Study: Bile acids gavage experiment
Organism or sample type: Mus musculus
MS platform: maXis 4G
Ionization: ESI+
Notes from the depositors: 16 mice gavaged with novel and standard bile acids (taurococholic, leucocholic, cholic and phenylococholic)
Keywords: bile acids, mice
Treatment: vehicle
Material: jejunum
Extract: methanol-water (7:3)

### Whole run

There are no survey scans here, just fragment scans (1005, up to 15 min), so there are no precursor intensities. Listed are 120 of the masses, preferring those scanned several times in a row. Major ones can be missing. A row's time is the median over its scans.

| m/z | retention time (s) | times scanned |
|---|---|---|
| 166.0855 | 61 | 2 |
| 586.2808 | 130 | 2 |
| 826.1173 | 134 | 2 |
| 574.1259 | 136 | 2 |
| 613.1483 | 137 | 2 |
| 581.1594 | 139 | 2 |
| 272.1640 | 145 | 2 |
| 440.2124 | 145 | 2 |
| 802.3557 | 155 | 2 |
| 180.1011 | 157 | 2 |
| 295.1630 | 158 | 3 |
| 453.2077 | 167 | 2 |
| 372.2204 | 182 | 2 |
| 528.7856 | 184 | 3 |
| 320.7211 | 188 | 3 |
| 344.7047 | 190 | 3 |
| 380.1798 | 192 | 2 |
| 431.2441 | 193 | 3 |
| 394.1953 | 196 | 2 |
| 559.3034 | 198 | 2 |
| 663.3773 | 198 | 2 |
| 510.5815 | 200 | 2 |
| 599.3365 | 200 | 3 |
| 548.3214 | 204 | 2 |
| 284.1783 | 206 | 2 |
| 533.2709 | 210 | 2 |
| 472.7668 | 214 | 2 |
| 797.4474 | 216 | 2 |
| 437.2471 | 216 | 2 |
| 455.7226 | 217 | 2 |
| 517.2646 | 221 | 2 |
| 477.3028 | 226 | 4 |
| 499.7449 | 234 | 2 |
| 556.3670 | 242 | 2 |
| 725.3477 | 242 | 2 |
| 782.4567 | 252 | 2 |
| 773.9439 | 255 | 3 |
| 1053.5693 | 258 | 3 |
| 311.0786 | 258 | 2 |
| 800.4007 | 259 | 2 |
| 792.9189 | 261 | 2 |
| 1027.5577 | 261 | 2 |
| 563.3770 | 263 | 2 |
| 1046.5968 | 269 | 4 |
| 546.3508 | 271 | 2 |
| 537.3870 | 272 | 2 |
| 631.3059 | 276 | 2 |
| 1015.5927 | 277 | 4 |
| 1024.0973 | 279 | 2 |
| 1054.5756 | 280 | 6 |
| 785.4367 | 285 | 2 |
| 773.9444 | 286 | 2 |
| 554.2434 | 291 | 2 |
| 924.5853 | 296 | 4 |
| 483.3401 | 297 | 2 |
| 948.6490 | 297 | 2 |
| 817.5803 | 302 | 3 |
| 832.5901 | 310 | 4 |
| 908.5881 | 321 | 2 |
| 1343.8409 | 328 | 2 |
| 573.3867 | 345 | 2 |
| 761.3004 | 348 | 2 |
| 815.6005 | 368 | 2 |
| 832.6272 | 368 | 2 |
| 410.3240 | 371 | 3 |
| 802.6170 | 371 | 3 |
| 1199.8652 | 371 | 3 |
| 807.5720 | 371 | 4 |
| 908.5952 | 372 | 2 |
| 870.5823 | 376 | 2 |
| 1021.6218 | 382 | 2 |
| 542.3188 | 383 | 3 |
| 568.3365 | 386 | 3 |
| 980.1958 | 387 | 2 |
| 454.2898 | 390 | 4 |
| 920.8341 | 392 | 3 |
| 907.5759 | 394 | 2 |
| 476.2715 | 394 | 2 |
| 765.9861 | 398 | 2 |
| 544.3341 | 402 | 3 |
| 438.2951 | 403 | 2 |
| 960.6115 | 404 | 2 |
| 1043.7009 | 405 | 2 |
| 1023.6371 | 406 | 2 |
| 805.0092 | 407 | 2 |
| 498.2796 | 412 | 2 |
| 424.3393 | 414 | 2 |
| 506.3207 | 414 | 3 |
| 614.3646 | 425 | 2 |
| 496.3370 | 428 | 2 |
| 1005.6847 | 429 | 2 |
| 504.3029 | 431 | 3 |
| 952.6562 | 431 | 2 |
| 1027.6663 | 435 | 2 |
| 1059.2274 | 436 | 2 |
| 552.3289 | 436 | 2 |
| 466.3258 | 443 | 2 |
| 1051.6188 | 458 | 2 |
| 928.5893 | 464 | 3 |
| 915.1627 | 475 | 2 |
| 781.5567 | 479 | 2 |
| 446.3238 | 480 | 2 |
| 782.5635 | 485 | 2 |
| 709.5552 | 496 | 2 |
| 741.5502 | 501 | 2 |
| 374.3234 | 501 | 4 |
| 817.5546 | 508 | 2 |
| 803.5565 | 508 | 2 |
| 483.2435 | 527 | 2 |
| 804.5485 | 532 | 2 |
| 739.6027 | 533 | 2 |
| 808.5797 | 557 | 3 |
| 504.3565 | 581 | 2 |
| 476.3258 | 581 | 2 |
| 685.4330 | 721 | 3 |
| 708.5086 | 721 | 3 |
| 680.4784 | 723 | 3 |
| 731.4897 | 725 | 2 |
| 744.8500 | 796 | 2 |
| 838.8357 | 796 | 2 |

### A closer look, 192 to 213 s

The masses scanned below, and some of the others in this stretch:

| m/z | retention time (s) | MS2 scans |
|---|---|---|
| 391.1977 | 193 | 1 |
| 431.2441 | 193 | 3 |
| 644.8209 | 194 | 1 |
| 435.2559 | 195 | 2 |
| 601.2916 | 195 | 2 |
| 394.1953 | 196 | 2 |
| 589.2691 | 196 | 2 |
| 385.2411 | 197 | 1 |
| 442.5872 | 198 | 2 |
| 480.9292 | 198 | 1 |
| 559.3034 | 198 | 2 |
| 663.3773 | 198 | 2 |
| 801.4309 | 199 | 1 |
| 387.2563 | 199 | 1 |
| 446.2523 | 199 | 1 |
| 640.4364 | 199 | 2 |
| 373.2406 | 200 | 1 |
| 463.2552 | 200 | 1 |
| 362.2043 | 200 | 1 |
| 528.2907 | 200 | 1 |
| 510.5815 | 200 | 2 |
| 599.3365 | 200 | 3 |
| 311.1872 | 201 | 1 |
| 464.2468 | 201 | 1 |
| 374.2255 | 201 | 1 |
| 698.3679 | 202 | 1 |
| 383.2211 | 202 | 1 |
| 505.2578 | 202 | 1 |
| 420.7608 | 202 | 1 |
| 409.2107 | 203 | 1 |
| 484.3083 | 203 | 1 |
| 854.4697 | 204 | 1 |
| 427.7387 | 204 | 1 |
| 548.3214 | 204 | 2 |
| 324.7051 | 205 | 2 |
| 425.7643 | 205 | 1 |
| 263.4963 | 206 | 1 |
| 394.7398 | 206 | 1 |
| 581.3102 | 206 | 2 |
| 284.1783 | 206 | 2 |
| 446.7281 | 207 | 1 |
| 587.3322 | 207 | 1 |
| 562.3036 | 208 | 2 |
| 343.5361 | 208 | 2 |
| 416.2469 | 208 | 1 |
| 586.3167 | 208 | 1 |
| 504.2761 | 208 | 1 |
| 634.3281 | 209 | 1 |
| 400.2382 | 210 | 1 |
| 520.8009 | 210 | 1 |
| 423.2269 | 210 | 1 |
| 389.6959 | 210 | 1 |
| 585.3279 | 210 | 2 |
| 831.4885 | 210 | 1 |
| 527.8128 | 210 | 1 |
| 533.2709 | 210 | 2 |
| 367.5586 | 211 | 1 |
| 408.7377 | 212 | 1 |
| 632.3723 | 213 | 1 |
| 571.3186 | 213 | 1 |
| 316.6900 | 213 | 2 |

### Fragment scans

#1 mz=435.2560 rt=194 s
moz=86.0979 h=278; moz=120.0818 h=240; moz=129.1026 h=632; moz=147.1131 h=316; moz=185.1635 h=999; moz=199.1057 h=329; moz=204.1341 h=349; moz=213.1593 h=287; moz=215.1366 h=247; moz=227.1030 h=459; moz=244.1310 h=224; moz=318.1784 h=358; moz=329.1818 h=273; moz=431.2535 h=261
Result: By mass alone: 147.1131 C6H15N2O2+, 129.1026 C6H13N2O+.

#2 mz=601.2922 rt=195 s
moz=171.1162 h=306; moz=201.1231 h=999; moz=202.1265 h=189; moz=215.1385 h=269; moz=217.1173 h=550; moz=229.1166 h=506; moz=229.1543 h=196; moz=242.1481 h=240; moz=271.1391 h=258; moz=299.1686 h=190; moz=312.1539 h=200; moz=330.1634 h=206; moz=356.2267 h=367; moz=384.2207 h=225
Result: By mass alone: 171.1162 C13H15+.

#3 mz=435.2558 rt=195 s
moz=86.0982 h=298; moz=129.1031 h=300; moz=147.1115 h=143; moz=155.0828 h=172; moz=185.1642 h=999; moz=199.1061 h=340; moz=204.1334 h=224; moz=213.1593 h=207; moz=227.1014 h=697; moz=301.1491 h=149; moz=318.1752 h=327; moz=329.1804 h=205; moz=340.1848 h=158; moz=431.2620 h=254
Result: No confident match or formula.

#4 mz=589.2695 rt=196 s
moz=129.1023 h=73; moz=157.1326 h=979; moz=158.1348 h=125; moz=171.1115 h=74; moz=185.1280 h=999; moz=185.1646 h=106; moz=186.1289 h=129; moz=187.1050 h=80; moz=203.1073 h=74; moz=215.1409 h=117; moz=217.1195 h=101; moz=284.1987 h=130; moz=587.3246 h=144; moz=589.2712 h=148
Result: By mass alone: 129.1023 C6H13N2O+.

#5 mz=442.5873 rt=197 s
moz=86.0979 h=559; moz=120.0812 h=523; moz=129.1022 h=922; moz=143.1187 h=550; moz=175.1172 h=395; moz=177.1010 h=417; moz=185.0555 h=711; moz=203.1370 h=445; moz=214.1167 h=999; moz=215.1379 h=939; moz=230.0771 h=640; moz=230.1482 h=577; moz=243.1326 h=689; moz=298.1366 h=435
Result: By mass alone: 129.1022 C6H13N2O+, 120.0812 C8H10N+.

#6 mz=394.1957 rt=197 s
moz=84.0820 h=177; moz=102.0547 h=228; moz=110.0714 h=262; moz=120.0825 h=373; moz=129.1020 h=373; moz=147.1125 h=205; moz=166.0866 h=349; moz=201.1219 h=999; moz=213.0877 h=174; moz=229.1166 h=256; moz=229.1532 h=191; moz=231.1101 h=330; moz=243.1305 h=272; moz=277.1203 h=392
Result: Best ion formula, uncertain: C19H28N3O6+.

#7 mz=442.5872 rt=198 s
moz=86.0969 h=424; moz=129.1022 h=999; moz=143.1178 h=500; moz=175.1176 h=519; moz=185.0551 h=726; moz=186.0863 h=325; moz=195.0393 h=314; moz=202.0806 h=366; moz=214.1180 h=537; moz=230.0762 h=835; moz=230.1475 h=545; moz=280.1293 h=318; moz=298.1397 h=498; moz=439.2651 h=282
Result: By mass alone: 143.1178 C7H15N2O+, 129.1022 C6H13N2O+, 86.0969 C5H12N+.

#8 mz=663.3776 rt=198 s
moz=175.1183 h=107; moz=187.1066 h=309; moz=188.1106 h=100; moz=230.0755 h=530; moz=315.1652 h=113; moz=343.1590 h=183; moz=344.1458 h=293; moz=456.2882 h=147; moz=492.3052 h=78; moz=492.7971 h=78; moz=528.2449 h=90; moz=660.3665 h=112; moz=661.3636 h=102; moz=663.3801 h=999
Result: Unassigned.

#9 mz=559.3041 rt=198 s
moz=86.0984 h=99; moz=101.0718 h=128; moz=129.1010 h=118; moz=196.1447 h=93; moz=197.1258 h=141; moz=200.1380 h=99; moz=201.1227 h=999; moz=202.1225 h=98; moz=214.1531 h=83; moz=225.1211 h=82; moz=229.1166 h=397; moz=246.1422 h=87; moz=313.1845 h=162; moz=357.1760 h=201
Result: Ion C24H43N6O9+, likely [M+H]+ of C24H42N6O9; structure open. Estimated probability 0.71.
Peak formulas, by exact mass: 101.0718 C4H9N2O+; 196.1447 C10H18N3O+; 201.1227 C9H17N2O3+; 202.1225 C13H16NO+; 229.1166 C8H15N5O3+•; 313.1845 C13H29O8+; 357.1760 C15H25N4O6+

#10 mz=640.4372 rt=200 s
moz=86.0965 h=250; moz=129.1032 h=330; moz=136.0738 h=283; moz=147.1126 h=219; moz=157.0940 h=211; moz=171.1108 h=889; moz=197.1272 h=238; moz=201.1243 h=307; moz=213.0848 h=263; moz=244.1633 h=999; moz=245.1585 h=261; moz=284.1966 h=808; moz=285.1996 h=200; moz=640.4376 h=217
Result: Ion C31H58N7O7+, likely [M+H]+ of C31H57N7O7; structure open. A better scan would help confirm this. Estimated probability 0.82.
Peak formulas, by exact mass: 86.0965 C5H12N+; 147.1126 C6H15N2O2+; 197.1272 C8H15N5O+•; 284.1966 C14H26N3O3+; 640.4376 C31H58N7O7+ (precursor)

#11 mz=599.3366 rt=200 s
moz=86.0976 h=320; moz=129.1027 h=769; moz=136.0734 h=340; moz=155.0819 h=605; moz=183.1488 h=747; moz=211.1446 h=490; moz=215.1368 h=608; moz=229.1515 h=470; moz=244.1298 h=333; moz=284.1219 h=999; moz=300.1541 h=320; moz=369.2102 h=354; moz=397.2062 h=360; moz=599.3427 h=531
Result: Ion C27H47N6O9+, likely [M+H]+ of C27H46N6O9; structure open. A better scan would help confirm this. Estimated probability 0.75.
Peak formulas, by exact mass: 129.1027 C6H13N2O+; 155.0819 C7H11N2O2+; 183.1488 C10H19N2O+; 211.1446 C11H19N2O2+; 244.1298 C10H18N3O4+; 300.1541 C13H22N3O5+; 397.2062 C18H29N4O6+; 599.3427 C27H47N6O9+ (precursor)

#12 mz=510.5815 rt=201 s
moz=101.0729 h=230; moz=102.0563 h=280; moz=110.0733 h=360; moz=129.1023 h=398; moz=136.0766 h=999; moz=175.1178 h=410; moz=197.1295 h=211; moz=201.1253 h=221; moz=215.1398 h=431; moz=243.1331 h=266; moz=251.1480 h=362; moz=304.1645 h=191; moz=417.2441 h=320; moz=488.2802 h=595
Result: By mass alone: 129.1023 C6H13N2O+.

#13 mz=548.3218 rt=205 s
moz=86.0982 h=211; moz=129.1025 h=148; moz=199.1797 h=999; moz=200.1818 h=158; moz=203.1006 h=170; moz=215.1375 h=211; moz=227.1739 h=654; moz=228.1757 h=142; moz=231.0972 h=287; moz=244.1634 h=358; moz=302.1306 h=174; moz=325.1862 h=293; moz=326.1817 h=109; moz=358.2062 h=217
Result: Best ion formula, uncertain: C27H50NO8S+. The call may need more than this one scan. Much of the strong signal is not assigned to this ion.

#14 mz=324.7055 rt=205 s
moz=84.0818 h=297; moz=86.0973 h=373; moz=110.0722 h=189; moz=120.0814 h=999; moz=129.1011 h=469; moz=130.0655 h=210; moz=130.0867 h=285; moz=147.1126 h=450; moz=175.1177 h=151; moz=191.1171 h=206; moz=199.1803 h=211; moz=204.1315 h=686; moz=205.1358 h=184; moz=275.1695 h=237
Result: By mass alone: 120.0814 C8H10N+.

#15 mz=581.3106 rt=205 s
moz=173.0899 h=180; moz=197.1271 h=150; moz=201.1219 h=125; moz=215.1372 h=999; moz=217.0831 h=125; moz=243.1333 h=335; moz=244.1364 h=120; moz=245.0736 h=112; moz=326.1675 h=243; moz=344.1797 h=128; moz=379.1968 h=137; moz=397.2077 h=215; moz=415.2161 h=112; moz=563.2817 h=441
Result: Unassigned.

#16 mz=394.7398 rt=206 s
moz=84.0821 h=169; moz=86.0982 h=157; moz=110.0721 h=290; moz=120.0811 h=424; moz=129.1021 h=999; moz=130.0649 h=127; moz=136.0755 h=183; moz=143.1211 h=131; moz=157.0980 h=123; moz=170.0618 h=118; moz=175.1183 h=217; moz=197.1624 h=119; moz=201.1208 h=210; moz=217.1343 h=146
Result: By mass alone: 136.0755 C8H10NO+, 130.0649 C9H8N+, 129.1021 C6H13N2O+, 120.0811 C8H10N+.

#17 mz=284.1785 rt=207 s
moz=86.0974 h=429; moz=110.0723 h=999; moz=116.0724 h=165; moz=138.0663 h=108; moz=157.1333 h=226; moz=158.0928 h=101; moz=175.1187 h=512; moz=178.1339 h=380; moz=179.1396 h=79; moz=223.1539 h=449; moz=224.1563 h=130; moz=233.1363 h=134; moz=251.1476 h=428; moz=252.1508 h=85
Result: By mass alone: 157.1333 C8H17N2O+.

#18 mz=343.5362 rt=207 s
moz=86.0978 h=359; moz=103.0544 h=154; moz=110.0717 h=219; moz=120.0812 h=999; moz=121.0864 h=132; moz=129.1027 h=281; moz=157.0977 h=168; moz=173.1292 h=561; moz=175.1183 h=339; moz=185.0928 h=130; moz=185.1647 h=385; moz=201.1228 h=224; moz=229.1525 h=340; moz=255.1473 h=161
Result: By mass alone: 129.1027 C6H13N2O+, 120.0812 C8H10N+, 103.0544 C8H7+.

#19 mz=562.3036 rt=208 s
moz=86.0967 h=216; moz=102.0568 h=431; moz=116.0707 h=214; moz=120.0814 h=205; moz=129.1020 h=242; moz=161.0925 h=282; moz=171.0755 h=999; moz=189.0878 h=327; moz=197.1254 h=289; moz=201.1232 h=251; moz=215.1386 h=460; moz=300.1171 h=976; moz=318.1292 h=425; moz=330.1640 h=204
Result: Best ion formula, uncertain: C24H44N5O10+. Estimated probability 0.72.
Peak formulas, by exact mass: 86.0967 C5H12N+; 116.0707 C5H10NO2+; 120.0814 C8H10N+; 129.1020 C6H13N2O+; 161.0925 C6H13N2O3+; 171.0755 C7H11N2O3+; 189.0878 C7H13N2O4+; 201.1232 C9H17N2O3+; 215.1386 C10H19N2O3+; 318.1292 C12H20N3O7+

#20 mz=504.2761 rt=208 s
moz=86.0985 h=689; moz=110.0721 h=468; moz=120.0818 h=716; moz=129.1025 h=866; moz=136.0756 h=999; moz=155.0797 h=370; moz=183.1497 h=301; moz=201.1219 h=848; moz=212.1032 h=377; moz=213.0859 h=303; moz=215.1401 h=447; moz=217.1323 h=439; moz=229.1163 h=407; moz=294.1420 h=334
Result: By mass alone: 136.0756 C8H10NO+, 129.1025 C6H13N2O+.

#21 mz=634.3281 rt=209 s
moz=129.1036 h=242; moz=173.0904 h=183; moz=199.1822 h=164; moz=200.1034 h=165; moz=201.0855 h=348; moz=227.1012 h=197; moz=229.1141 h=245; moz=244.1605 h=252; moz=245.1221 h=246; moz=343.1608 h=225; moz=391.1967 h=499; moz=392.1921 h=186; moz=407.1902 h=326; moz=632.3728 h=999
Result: No annotation.

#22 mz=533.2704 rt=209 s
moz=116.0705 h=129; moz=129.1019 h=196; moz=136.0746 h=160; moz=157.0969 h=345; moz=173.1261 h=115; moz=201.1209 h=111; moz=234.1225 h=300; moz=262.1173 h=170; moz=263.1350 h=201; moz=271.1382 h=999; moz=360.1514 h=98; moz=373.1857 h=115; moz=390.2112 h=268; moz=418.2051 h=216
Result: Tentatively CC(C)C(NC(=O)CN)C(=O)NC(CC(N)=O)C(=O)NC(Cc1ccccc1)C(=O)N1CCCC1C(=O)O or a related isomer (C25H36N6O7, [M+H]+). Estimated probability 0.58.
Peak formulas, by exact mass: 116.0705 C5H10NO2+; 129.1019 C6H13N2O+; 136.0746 C8H10NO+; 157.0969 C7H13N2O2+; 263.1350 C9H19N4O5+; 360.1514 C13H22N5O7+; 373.1857 C19H25N4O4+; 390.2112 C16H30N4O7+•

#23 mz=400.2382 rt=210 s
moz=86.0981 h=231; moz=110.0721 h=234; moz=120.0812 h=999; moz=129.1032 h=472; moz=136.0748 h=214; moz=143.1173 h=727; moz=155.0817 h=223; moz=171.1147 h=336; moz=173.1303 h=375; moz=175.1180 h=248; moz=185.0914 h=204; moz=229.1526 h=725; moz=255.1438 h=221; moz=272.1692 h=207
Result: By mass alone: 155.0817 C7H11N2O2+, 120.0812 C8H10N+.

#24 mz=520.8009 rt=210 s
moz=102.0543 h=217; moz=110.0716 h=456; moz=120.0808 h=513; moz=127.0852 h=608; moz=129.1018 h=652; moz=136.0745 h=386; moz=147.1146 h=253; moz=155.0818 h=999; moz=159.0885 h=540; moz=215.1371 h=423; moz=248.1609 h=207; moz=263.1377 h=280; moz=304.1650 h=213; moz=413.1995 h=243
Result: By mass alone: 120.0808 C8H10N+, 102.0543 C4H8NO2+.

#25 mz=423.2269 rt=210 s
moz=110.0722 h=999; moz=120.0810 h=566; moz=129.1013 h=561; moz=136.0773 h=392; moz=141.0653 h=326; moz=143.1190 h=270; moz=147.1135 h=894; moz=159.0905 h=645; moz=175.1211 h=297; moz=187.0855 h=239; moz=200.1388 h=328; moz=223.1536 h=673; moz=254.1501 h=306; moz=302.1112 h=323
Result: By mass alone: 141.0653 C6H9N2O2+, 120.0810 C8H10N+.

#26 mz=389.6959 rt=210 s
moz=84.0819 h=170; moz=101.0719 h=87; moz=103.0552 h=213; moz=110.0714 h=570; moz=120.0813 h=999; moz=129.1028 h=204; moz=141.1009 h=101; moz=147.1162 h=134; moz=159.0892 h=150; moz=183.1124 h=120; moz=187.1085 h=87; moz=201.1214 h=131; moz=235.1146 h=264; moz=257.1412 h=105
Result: By mass alone: 147.1162 C11H15+, 129.1028 C6H13N2O+, 120.0813 C8H10N+.

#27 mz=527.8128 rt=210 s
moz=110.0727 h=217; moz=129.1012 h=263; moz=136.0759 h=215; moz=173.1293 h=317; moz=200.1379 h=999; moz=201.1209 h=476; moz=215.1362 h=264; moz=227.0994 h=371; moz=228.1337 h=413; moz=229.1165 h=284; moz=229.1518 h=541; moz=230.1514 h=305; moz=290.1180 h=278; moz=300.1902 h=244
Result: By mass alone: 136.0759 C8H10NO+.

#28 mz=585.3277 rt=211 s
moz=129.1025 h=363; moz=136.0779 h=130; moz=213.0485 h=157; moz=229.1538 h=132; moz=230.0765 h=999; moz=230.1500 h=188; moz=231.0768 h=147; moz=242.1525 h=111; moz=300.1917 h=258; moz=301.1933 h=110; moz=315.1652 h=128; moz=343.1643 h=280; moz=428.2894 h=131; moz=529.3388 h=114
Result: By mass alone: 129.1025 C6H13N2O+.

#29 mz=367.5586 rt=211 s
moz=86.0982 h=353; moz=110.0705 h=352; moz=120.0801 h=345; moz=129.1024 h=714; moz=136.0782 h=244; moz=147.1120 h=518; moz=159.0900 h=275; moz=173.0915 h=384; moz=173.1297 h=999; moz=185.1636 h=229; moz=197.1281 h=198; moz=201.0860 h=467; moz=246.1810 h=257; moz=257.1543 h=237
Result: By mass alone: 147.1120 C6H15N2O2+, 129.1024 C6H13N2O+, 120.0801 C8H10N+, 110.0705 C5H8N3+.

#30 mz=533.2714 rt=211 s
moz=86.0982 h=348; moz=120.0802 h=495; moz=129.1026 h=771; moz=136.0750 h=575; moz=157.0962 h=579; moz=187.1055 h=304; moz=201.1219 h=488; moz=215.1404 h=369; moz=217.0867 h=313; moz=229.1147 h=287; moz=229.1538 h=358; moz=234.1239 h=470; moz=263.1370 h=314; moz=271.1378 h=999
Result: Tentatively CC(C)C(NC(=O)CN)C(=O)NC(CC(N)=O)C(=O)NC(Cc1ccccc1)C(=O)N1CCCC1C(=O)O or a related isomer (C25H36N6O7, [M+H]+). A better scan would help confirm this. Estimated probability 0.55.
Peak formulas, by exact mass: 120.0802 C8H10N+; 129.1026 C6H13N2O+; 136.0750 C8H10NO+; 157.0962 C7H13N2O2+; 215.1404 C13H17N3+•; 217.0867 C13H13O3+; 229.1147 C5H17N4O6+; 229.1538 C11H21N2O3+; 234.1239 C12H16N3O2+

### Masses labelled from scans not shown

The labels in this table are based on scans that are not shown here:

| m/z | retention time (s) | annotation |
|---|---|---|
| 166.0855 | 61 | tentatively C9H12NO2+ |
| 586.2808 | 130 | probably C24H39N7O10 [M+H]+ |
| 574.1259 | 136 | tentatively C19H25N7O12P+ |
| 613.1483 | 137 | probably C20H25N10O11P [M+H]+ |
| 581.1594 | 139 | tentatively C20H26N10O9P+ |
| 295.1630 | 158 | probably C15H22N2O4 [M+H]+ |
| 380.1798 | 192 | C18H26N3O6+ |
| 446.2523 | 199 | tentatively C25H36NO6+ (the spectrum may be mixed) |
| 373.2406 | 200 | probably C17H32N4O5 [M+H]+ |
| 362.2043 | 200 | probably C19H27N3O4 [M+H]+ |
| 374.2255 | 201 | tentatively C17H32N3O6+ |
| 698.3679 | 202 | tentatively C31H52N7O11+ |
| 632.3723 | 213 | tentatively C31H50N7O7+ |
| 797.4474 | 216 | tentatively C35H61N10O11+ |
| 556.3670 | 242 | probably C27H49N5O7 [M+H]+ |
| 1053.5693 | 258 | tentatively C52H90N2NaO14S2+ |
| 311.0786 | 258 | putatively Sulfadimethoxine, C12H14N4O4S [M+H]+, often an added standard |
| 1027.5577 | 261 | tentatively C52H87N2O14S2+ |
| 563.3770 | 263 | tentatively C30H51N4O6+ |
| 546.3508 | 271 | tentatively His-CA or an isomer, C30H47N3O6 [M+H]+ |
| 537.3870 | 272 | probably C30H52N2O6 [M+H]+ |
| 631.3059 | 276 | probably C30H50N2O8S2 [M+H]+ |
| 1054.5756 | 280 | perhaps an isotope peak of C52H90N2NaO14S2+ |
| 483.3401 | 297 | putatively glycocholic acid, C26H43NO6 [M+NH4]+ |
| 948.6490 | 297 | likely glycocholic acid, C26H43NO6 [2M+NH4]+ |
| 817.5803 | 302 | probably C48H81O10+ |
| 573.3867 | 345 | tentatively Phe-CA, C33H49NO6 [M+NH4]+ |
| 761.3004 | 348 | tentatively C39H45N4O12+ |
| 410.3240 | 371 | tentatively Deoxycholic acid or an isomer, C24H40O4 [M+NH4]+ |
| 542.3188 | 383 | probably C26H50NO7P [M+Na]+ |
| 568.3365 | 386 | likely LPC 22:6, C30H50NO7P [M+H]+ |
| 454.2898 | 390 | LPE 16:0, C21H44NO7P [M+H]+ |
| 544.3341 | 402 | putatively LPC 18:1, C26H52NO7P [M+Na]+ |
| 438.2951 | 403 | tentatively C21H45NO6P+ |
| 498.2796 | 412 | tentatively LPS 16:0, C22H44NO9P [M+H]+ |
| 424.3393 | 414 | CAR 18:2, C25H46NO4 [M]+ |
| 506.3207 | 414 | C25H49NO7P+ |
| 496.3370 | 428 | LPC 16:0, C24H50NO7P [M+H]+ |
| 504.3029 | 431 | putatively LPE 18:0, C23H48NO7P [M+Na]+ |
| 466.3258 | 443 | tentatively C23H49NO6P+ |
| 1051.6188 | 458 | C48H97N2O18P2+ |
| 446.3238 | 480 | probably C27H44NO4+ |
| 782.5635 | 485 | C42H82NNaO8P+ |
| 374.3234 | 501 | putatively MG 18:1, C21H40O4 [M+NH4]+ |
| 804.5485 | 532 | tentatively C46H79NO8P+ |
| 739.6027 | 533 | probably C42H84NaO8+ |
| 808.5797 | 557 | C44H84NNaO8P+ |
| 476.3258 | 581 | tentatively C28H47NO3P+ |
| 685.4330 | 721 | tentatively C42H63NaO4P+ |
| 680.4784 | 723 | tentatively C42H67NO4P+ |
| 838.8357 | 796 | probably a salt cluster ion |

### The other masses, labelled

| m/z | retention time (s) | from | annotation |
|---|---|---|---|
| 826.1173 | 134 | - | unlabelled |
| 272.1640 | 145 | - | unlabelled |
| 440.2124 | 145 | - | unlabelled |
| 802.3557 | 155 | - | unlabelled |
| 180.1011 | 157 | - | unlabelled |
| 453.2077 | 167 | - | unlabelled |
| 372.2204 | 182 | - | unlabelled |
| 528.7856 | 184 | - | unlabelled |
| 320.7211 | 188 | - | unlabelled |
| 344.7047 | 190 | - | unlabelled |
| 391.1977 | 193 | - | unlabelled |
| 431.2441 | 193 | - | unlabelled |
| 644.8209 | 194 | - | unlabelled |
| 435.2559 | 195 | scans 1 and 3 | unlabelled |
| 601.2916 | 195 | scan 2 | unlabelled |
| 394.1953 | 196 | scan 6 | tentatively C19H28N3O6+ |
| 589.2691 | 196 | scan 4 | unlabelled |
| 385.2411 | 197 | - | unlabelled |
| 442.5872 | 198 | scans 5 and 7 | unlabelled |
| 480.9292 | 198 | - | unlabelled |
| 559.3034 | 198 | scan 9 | probably C24H42N6O9 [M+H]+ |
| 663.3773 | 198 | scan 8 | unlabelled |
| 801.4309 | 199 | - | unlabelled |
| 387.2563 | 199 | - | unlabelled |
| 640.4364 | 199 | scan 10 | probably C31H57N7O7 [M+H]+ |
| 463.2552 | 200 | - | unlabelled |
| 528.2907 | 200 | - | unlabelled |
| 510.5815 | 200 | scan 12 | unlabelled |
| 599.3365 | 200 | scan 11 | probably C27H46N6O9 [M+H]+ |
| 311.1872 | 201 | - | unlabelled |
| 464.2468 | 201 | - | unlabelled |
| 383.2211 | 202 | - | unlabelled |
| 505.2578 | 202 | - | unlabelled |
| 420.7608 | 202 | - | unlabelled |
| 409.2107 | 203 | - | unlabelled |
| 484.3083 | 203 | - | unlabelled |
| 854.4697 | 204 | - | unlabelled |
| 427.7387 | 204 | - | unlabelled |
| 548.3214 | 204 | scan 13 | tentatively C27H50NO8S+ (the spectrum may be mixed) |
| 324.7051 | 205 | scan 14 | unlabelled |
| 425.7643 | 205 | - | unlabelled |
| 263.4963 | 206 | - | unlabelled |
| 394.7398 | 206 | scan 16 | unlabelled |
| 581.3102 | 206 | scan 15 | unlabelled |
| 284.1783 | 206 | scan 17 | unlabelled |
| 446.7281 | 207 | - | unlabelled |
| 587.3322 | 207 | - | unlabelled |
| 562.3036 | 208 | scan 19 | tentatively C24H44N5O10+ |
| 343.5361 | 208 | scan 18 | unlabelled |
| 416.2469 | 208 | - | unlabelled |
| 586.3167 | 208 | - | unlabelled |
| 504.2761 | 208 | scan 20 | unlabelled |
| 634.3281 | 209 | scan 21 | unlabelled |
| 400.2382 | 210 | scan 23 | unlabelled |
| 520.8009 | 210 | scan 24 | unlabelled |
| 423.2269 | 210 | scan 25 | unlabelled |
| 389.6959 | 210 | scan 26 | unlabelled |
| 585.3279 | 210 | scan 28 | unlabelled |
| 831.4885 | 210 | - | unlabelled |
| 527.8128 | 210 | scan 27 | unlabelled |
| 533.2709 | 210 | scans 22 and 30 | tentatively CC(C)C(NC(=O)CN)C(=O)NC(CC(N)=O)C(=O)NC(Cc1ccccc1)C(=O)N1CCCC1C(=O)O or an isomer, C25H36N6O7 [M+H]+ |
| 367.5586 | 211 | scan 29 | unlabelled |
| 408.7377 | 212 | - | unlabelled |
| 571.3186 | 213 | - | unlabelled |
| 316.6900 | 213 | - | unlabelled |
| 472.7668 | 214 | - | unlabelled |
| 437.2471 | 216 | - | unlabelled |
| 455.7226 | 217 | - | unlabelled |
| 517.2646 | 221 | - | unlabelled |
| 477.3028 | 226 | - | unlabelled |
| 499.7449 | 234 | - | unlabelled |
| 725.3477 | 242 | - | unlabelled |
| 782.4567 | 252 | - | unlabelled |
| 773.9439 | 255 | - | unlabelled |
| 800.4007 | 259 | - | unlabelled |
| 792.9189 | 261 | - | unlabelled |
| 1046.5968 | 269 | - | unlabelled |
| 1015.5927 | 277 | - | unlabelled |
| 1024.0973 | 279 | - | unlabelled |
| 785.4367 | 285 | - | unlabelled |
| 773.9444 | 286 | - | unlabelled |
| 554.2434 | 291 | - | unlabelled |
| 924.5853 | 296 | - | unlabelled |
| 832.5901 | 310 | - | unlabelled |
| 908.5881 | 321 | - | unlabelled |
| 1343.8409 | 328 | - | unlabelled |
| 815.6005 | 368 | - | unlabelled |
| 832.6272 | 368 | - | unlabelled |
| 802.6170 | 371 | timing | probably [2M+NH4]+ of the molecule that gives 410.3240 (tentatively Deoxycholic acid or an isomer) |
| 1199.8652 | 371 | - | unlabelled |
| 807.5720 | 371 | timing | probably [2M+Na]+ of the molecule that gives 410.3240 (tentatively Deoxycholic acid or an isomer) |
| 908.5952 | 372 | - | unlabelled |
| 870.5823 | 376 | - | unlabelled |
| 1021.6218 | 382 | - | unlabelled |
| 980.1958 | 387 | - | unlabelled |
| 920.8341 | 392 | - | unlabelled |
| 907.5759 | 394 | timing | probably [2M+H]+ of the molecule that gives 454.2898 (LPE 16:0) |
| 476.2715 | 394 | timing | probably [M+Na]+ of the molecule that gives 454.2898 (LPE 16:0) |
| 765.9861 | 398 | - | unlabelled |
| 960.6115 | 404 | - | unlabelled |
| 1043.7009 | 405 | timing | probably [2M+H]+ of the molecule that gives 544.3341 (putatively LPC 18:1) |
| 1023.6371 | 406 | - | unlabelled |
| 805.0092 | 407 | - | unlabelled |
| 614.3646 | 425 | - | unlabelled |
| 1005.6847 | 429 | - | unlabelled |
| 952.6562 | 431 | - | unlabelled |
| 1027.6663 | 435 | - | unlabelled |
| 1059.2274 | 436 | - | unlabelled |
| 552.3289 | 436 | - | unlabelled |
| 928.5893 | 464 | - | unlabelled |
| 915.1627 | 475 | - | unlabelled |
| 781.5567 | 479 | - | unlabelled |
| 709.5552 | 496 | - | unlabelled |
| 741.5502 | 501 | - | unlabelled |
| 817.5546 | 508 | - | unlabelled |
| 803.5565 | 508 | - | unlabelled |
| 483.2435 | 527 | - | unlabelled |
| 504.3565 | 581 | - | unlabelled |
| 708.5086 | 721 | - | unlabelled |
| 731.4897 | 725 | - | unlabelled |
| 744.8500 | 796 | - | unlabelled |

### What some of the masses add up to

- At 371 s, 3 masses probably come from one molecule, tentatively Deoxycholic acid or an isomer (C24H40O4): 410.3240 [M+NH4]+, 807.5720 [2M+Na]+ and 802.6170 [2M+NH4]+.
- At 390 s, 3 masses probably come from one molecule, LPE 16:0 (C21H44NO7P): 454.2898 [M+H]+, 476.2715 [M+Na]+ and 907.5759 [2M+H]+.
- At 402 s, 2 masses probably come from one molecule, putatively LPC 18:1 (C26H52NO7P): 544.3341 [M+Na]+ and 1043.7009 [2M+H]+.